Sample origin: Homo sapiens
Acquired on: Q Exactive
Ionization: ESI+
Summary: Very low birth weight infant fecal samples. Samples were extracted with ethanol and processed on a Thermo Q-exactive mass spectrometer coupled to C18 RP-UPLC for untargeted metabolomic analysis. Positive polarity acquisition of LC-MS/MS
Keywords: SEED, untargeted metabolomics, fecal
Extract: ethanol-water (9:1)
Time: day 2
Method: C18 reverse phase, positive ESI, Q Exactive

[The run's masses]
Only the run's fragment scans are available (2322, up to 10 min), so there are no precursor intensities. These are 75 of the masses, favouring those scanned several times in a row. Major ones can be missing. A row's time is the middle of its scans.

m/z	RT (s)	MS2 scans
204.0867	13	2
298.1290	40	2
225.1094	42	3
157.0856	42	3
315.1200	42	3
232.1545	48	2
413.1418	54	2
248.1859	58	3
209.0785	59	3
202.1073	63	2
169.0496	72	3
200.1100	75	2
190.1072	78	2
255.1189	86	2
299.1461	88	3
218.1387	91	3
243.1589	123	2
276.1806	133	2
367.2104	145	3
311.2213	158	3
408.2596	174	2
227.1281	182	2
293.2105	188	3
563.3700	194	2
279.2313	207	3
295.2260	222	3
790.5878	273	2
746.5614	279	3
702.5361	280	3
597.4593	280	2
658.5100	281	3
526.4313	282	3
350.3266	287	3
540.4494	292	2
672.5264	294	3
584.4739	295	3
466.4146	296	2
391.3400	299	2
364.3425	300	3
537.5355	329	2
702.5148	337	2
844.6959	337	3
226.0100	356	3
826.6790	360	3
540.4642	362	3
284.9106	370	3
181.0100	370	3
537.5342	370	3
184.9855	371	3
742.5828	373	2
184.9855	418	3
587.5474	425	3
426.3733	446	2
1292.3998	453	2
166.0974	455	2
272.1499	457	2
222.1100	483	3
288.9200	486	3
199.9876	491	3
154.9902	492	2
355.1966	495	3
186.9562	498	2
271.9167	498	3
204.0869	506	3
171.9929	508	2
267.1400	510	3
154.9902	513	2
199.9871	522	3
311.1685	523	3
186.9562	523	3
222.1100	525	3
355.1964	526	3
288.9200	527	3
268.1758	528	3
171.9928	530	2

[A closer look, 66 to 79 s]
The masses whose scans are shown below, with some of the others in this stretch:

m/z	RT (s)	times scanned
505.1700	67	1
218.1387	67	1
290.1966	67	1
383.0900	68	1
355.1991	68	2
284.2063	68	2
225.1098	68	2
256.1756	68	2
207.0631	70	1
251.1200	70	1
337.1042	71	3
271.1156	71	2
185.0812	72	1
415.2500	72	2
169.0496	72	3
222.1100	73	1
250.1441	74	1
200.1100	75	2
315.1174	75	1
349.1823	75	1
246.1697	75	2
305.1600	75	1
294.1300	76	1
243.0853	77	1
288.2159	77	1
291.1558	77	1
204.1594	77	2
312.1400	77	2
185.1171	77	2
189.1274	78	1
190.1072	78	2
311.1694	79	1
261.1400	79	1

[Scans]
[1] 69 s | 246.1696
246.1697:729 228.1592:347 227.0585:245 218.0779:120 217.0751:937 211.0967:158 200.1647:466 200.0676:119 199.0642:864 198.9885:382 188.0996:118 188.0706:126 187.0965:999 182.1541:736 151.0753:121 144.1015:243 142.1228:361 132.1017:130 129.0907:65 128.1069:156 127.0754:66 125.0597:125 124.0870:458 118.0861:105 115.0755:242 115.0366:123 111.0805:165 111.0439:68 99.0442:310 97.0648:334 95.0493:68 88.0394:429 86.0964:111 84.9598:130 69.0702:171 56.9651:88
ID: Ion formula C12H24NO4+; adduct and structure open. Likely class: Carboxylic acids and derivatives.
Annotated peaks:
246.1697 = C12H24NO4+ precursor
228.1592 = C12H22NO3+ (loss of H2O)
200.1647 = C11H22NO2+ (loss of CH2O2)
187.0965 = C9H15O4+ (loss of C3H9N)
182.1541 = C11H20NO+ (loss of CH2O2 + H2O)
151.0753 = C9H11O2+
144.1015 = C7H14NO2+
142.1228 = C8H16NO+
132.1017 = C6H14NO2+
129.0907 = C7H13O2+
128.1069 = C7H14NO+
127.0754 = C7H11O2+
125.0597 = C7H9O2+
118.0861 = C5H12NO2+
115.0755 = C6H11O2+
111.0805 = C7H11O+
111.0439 = C6H7O2+
99.0442 = C5H7O2+
97.0648 = C6H9O+
95.0493 = C6H7O+
88.0394 = C3H6NO2+
86.0964 = C5H12N+
69.0702 = C5H9+

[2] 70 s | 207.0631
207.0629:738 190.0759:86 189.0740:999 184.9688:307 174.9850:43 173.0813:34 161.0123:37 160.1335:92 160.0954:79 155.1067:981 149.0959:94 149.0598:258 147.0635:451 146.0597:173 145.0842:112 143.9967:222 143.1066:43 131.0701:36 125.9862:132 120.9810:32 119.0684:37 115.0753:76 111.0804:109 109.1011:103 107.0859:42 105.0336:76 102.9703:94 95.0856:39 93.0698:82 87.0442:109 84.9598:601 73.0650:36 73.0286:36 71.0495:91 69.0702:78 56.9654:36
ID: Ion formula C9H12NaO4+; adduct and structure open. This ion alone may not settle the call. Much of the strong signal is not assigned to this ion.

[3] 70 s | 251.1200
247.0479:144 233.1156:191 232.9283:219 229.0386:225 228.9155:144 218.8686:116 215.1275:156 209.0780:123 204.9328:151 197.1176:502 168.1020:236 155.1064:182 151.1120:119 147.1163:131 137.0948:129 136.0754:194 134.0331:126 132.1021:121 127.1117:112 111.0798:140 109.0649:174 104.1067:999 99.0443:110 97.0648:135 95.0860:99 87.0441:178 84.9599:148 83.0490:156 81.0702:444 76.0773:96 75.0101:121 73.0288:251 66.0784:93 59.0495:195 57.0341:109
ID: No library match. No confident formula. By mass alone: 95.0860 C7H11+, 81.0702 C6H9+, 59.0495 C3H7O+, 57.0341 C3H5O+.

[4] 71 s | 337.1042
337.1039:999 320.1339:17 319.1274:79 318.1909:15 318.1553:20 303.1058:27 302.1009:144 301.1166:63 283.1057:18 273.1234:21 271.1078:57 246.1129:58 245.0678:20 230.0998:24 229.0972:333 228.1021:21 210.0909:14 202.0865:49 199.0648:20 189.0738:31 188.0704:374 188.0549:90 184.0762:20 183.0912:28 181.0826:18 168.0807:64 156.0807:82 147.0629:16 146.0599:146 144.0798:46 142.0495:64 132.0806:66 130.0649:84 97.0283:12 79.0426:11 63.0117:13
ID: Likely metal adduct ion.

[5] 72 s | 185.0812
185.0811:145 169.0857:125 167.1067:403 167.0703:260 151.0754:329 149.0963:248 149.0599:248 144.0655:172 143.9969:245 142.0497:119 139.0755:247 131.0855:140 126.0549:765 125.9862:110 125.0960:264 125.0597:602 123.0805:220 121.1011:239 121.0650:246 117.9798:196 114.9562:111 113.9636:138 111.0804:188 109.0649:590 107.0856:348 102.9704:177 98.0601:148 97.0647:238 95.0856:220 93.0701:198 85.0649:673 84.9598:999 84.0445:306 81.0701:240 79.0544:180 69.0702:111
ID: Ion C9H13O4+, likely [M+H]+ of C9H12O4; structure open.
Annotated peaks:
185.0811 = C9H13O4+ precursor
167.0703 = C9H11O3+ (loss of H2O)
149.0599 = C9H9O2+ (loss of 2 H2O)
139.0755 = C8H11O2+ (loss of CH2O2)
125.0597 = C7H9O2+ (loss of C2H4O2)
123.0805 = C8H11O+ (loss of CH2O3)
121.0650 = C8H9O+ (loss of CH2O2 + H2O)
111.0804 = C7H11O+ (loss of C2H2O3)
109.0649 = C7H9O+ (loss of C2H4O3)
107.0856 = C8H11+ (loss of CH2O4)
97.0647 = C6H9O+ (loss of C3H4O3)
95.0856 = C7H11+ (loss of C2H2O4)
93.0701 = C7H9+ (loss of C2H4O4)
85.0649 = C5H9O+
81.0701 = C6H9+
79.0544 = C6H7+
69.0702 = C5H9+

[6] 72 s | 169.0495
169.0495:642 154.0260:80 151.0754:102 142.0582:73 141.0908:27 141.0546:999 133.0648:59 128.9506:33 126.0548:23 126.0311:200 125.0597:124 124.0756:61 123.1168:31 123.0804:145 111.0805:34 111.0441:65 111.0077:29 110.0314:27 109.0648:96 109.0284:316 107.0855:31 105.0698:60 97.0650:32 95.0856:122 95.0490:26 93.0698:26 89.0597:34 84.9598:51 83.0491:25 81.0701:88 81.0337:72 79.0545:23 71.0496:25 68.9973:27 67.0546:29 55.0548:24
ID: Ion C8H9O4+, likely [M+H]+ of C8H8O4; structure open.
Annotated peaks:
169.0495 = C8H9O4+ precursor
141.0546 = C7H9O3+ (loss of CO)
126.0311 = C6H6O3+•
125.0597 = C7H9O2+ (loss of CO2)
111.0441 = C6H7O2+ (loss of C2H2O2)
109.0284 = C6H5O2+ (loss of C2H4O2)
81.0701 = C6H9+ (loss of C2O4)
81.0337 = C5H5O+ (loss of C3H4O3)

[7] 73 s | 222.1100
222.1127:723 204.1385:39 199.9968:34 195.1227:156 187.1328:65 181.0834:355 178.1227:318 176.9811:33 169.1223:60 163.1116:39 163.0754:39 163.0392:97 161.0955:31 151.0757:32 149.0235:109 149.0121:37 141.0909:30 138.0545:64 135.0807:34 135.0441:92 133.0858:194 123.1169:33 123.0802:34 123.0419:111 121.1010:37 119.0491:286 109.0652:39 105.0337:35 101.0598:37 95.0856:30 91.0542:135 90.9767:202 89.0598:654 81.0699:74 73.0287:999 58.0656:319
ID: Ion formula C12H16NO3+; adduct and structure open.
Annotated peaks:
222.1127 = C12H16NO3+ precursor
178.1227 = C11H16NO+ (loss of CO2)
163.0392 = C9H7O3+ (loss of C3H9N)
149.0235 = C8H5O3+ (loss of C4H11N)
138.0545 = C7H8NO2+ (loss of C5H8O)
135.0441 = C8H7O2+ (loss of C4H9NO)
119.0491 = C8H7O+
91.0542 = C7H7+
81.0699 = C6H9+
73.0287 = C3H5O2+
58.0656 = C3H8N+

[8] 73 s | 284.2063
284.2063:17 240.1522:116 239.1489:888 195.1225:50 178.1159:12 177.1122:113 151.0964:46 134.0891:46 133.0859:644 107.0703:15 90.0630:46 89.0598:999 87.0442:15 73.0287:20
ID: [M+NH4]+ of C12H26O6; best candidate, uncertain: 3,6,9,12,15-Pentaoxaheptadecan-1-ol, CCOCCOCCOCCOCCOCCO. Likely class: Organooxygen compounds.
Candidates for C12H26O6 [M+NH4]+, with the chance of each:
0.55 3,6,9,12,15-Pentaoxaheptadecan-1-ol, CCOCCOCCOCCOCCOCCO
0.45 none of these
Annotated peaks:
284.2063 = C12H30NO6+ precursor
239.1489 = C10H23O6+ (loss of C2H7N)
195.1225 = C8H19O5+ (loss of C4H11NO)
151.0964 = C6H15O4+
133.0859 = C6H13O3+
89.0598 = C4H9O2+

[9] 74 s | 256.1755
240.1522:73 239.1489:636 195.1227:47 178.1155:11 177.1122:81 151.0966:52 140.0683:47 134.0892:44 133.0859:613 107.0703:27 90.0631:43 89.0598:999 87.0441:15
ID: pentaethylene glycol, OCCOCCOCCOCCOCCO; C10H22O6, [M+NH4]+. No standard was run. Likely class: Organooxygen compounds.
Candidates for C10H22O6 [M+NH4]+, with the chance of each:
0.91 pentaethylene glycol, OCCOCCOCCOCCOCCO
0.09 none of these
Annotated peaks:
239.1489 = C10H23O6+ (loss of NH3)
195.1227 = C8H19O5+ (piece *OCCOCCOCCOCCO)
177.1122 = C8H17O4+ (piece *CCOCCOCCOCCO)
151.0966 = C6H15O4+ (piece *OCCOCCOCCO)
133.0859 = C6H13O3+ (piece *CCOCCOCCO)
89.0598 = C4H9O2+ (piece *CCOCCO)

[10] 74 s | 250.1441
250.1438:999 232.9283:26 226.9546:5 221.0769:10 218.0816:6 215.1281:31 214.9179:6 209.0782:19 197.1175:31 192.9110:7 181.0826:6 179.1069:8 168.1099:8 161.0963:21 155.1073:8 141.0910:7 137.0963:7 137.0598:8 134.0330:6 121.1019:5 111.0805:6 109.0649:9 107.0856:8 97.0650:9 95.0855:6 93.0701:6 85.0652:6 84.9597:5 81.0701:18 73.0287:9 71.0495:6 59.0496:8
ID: Tentative composition C14H20NO3+. A better scan would help confirm this.
Annotated peaks:
250.1438 = C14H20NO3+ precursor
197.1175 = C11H17O3+ (loss of C3H3N)
179.1069 = C11H15O2+ (loss of C3H5NO)
161.0963 = C11H13O+ (loss of C3H7NO2)
155.1073 = C9H15O2+ (loss of C5H5NO)
141.0910 = C8H13O2+
137.0963 = C9H13O+
137.0598 = C8H9O2+
121.1019 = C9H13+
111.0805 = C7H11O+
109.0649 = C7H9O+
107.0856 = C8H11+
97.0650 = C6H9O+
95.0855 = C7H11+
93.0701 = C7H9+
85.0652 = C5H9O+
81.0701 = C6H9+
73.0287 = C3H5O2+
71.0495 = C4H7O+
59.0496 = C3H7O+

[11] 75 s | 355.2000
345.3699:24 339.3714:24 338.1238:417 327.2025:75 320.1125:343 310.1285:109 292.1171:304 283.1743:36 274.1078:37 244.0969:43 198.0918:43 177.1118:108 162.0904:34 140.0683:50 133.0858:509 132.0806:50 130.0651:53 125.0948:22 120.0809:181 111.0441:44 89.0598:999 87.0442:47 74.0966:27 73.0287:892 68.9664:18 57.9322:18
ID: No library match. No confident formula. By mass alone: 132.0806 C9H10N+, 130.0651 C9H8N+, 120.0809 C8H10N+, 89.0598 C4H9O2+, 73.0287 C3H5O2+. Commonly read as 120.0809 (phenylalanine immonium), 89.0598 (polyethylene glycol unit), though other structures fit.

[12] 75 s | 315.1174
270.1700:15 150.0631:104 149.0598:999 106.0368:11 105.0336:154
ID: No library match. Tentative formulas, best first: C13H19N2O7+ 0.11.

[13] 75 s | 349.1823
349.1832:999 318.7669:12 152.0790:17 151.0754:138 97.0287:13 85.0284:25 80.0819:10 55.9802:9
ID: [M+Na]+ of C14H30O8, probably heptaethylene glycol, OCCOCCOCCOCCOCCOCCOCCO. Likely class: Organooxygen compounds. This ion alone may not settle the call.
Annotated peaks:
349.1832 = C14H30NaO8+ precursor
151.0754 = C9H11O2+
97.0287 = C5H5O2+
85.0284 = C4H5O2+

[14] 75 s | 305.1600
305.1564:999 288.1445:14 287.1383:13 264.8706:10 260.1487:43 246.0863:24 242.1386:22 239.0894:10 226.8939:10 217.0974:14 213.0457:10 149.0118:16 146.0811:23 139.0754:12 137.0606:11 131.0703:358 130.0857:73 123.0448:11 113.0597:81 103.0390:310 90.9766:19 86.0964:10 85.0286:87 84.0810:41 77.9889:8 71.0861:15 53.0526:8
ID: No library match. Tentative formulas, best first: C15H21N4O3+ 0.21. By mass alone: 146.0811 C6H12NO3+, 103.0390 C4H7O3+, 85.0286 C4H5O2+, 84.0810 C5H10N+.

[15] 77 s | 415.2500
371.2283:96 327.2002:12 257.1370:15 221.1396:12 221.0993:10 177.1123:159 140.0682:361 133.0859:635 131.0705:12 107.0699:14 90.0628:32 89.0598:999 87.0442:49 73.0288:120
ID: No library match. No confident formula. By mass alone: 89.0598 C4H9O2+, 73.0288 C3H5O2+. Commonly read as 89.0598 (polyethylene glycol unit), though other structures fit.

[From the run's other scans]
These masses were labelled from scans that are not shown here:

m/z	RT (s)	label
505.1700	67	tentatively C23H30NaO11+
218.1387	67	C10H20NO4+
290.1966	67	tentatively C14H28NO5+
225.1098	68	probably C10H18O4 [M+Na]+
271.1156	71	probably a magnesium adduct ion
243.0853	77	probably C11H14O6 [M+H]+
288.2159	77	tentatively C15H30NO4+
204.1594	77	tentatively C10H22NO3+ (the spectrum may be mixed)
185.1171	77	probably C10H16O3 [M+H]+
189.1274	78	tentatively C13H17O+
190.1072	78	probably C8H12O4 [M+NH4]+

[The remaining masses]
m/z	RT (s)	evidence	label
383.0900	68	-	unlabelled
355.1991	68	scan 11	unlabelled
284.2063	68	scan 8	tentatively 3,6,9,12,15-Pentaoxaheptadecan-1-ol, C12H26O6 [M+NH4]+, usually a lab contaminant
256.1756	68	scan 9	pentaethylene glycol, C10H22O6 [M+NH4]+, usually a lab contaminant
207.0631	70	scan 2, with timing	probably [M+Na]+ of the molecule that gives 185.0812 (C9H12O4)
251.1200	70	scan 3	unlabelled
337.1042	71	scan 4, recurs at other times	probably a metal adduct ion (perhaps background, or a peak's tail)
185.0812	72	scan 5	probably C9H12O4 [M+H]+
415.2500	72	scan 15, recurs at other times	unlabelled (perhaps background, or a peak's tail)
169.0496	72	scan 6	probably C8H8O4 [M+H]+
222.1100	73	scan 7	C12H16NO3+
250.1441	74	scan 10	tentatively C14H20NO3+
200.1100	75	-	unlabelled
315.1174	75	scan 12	unlabelled
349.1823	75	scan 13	likely heptaethylene glycol, C14H30O8 [M+Na]+, usually a lab contaminant
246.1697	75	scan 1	C12H24NO4+
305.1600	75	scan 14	unlabelled
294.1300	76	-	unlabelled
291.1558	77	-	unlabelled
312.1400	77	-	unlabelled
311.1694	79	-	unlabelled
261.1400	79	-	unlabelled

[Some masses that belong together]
- At 72 s, 2 masses probably come from one molecule, C9H12O4: 185.0812 [M+H]+ and 207.0631 [M+Na]+.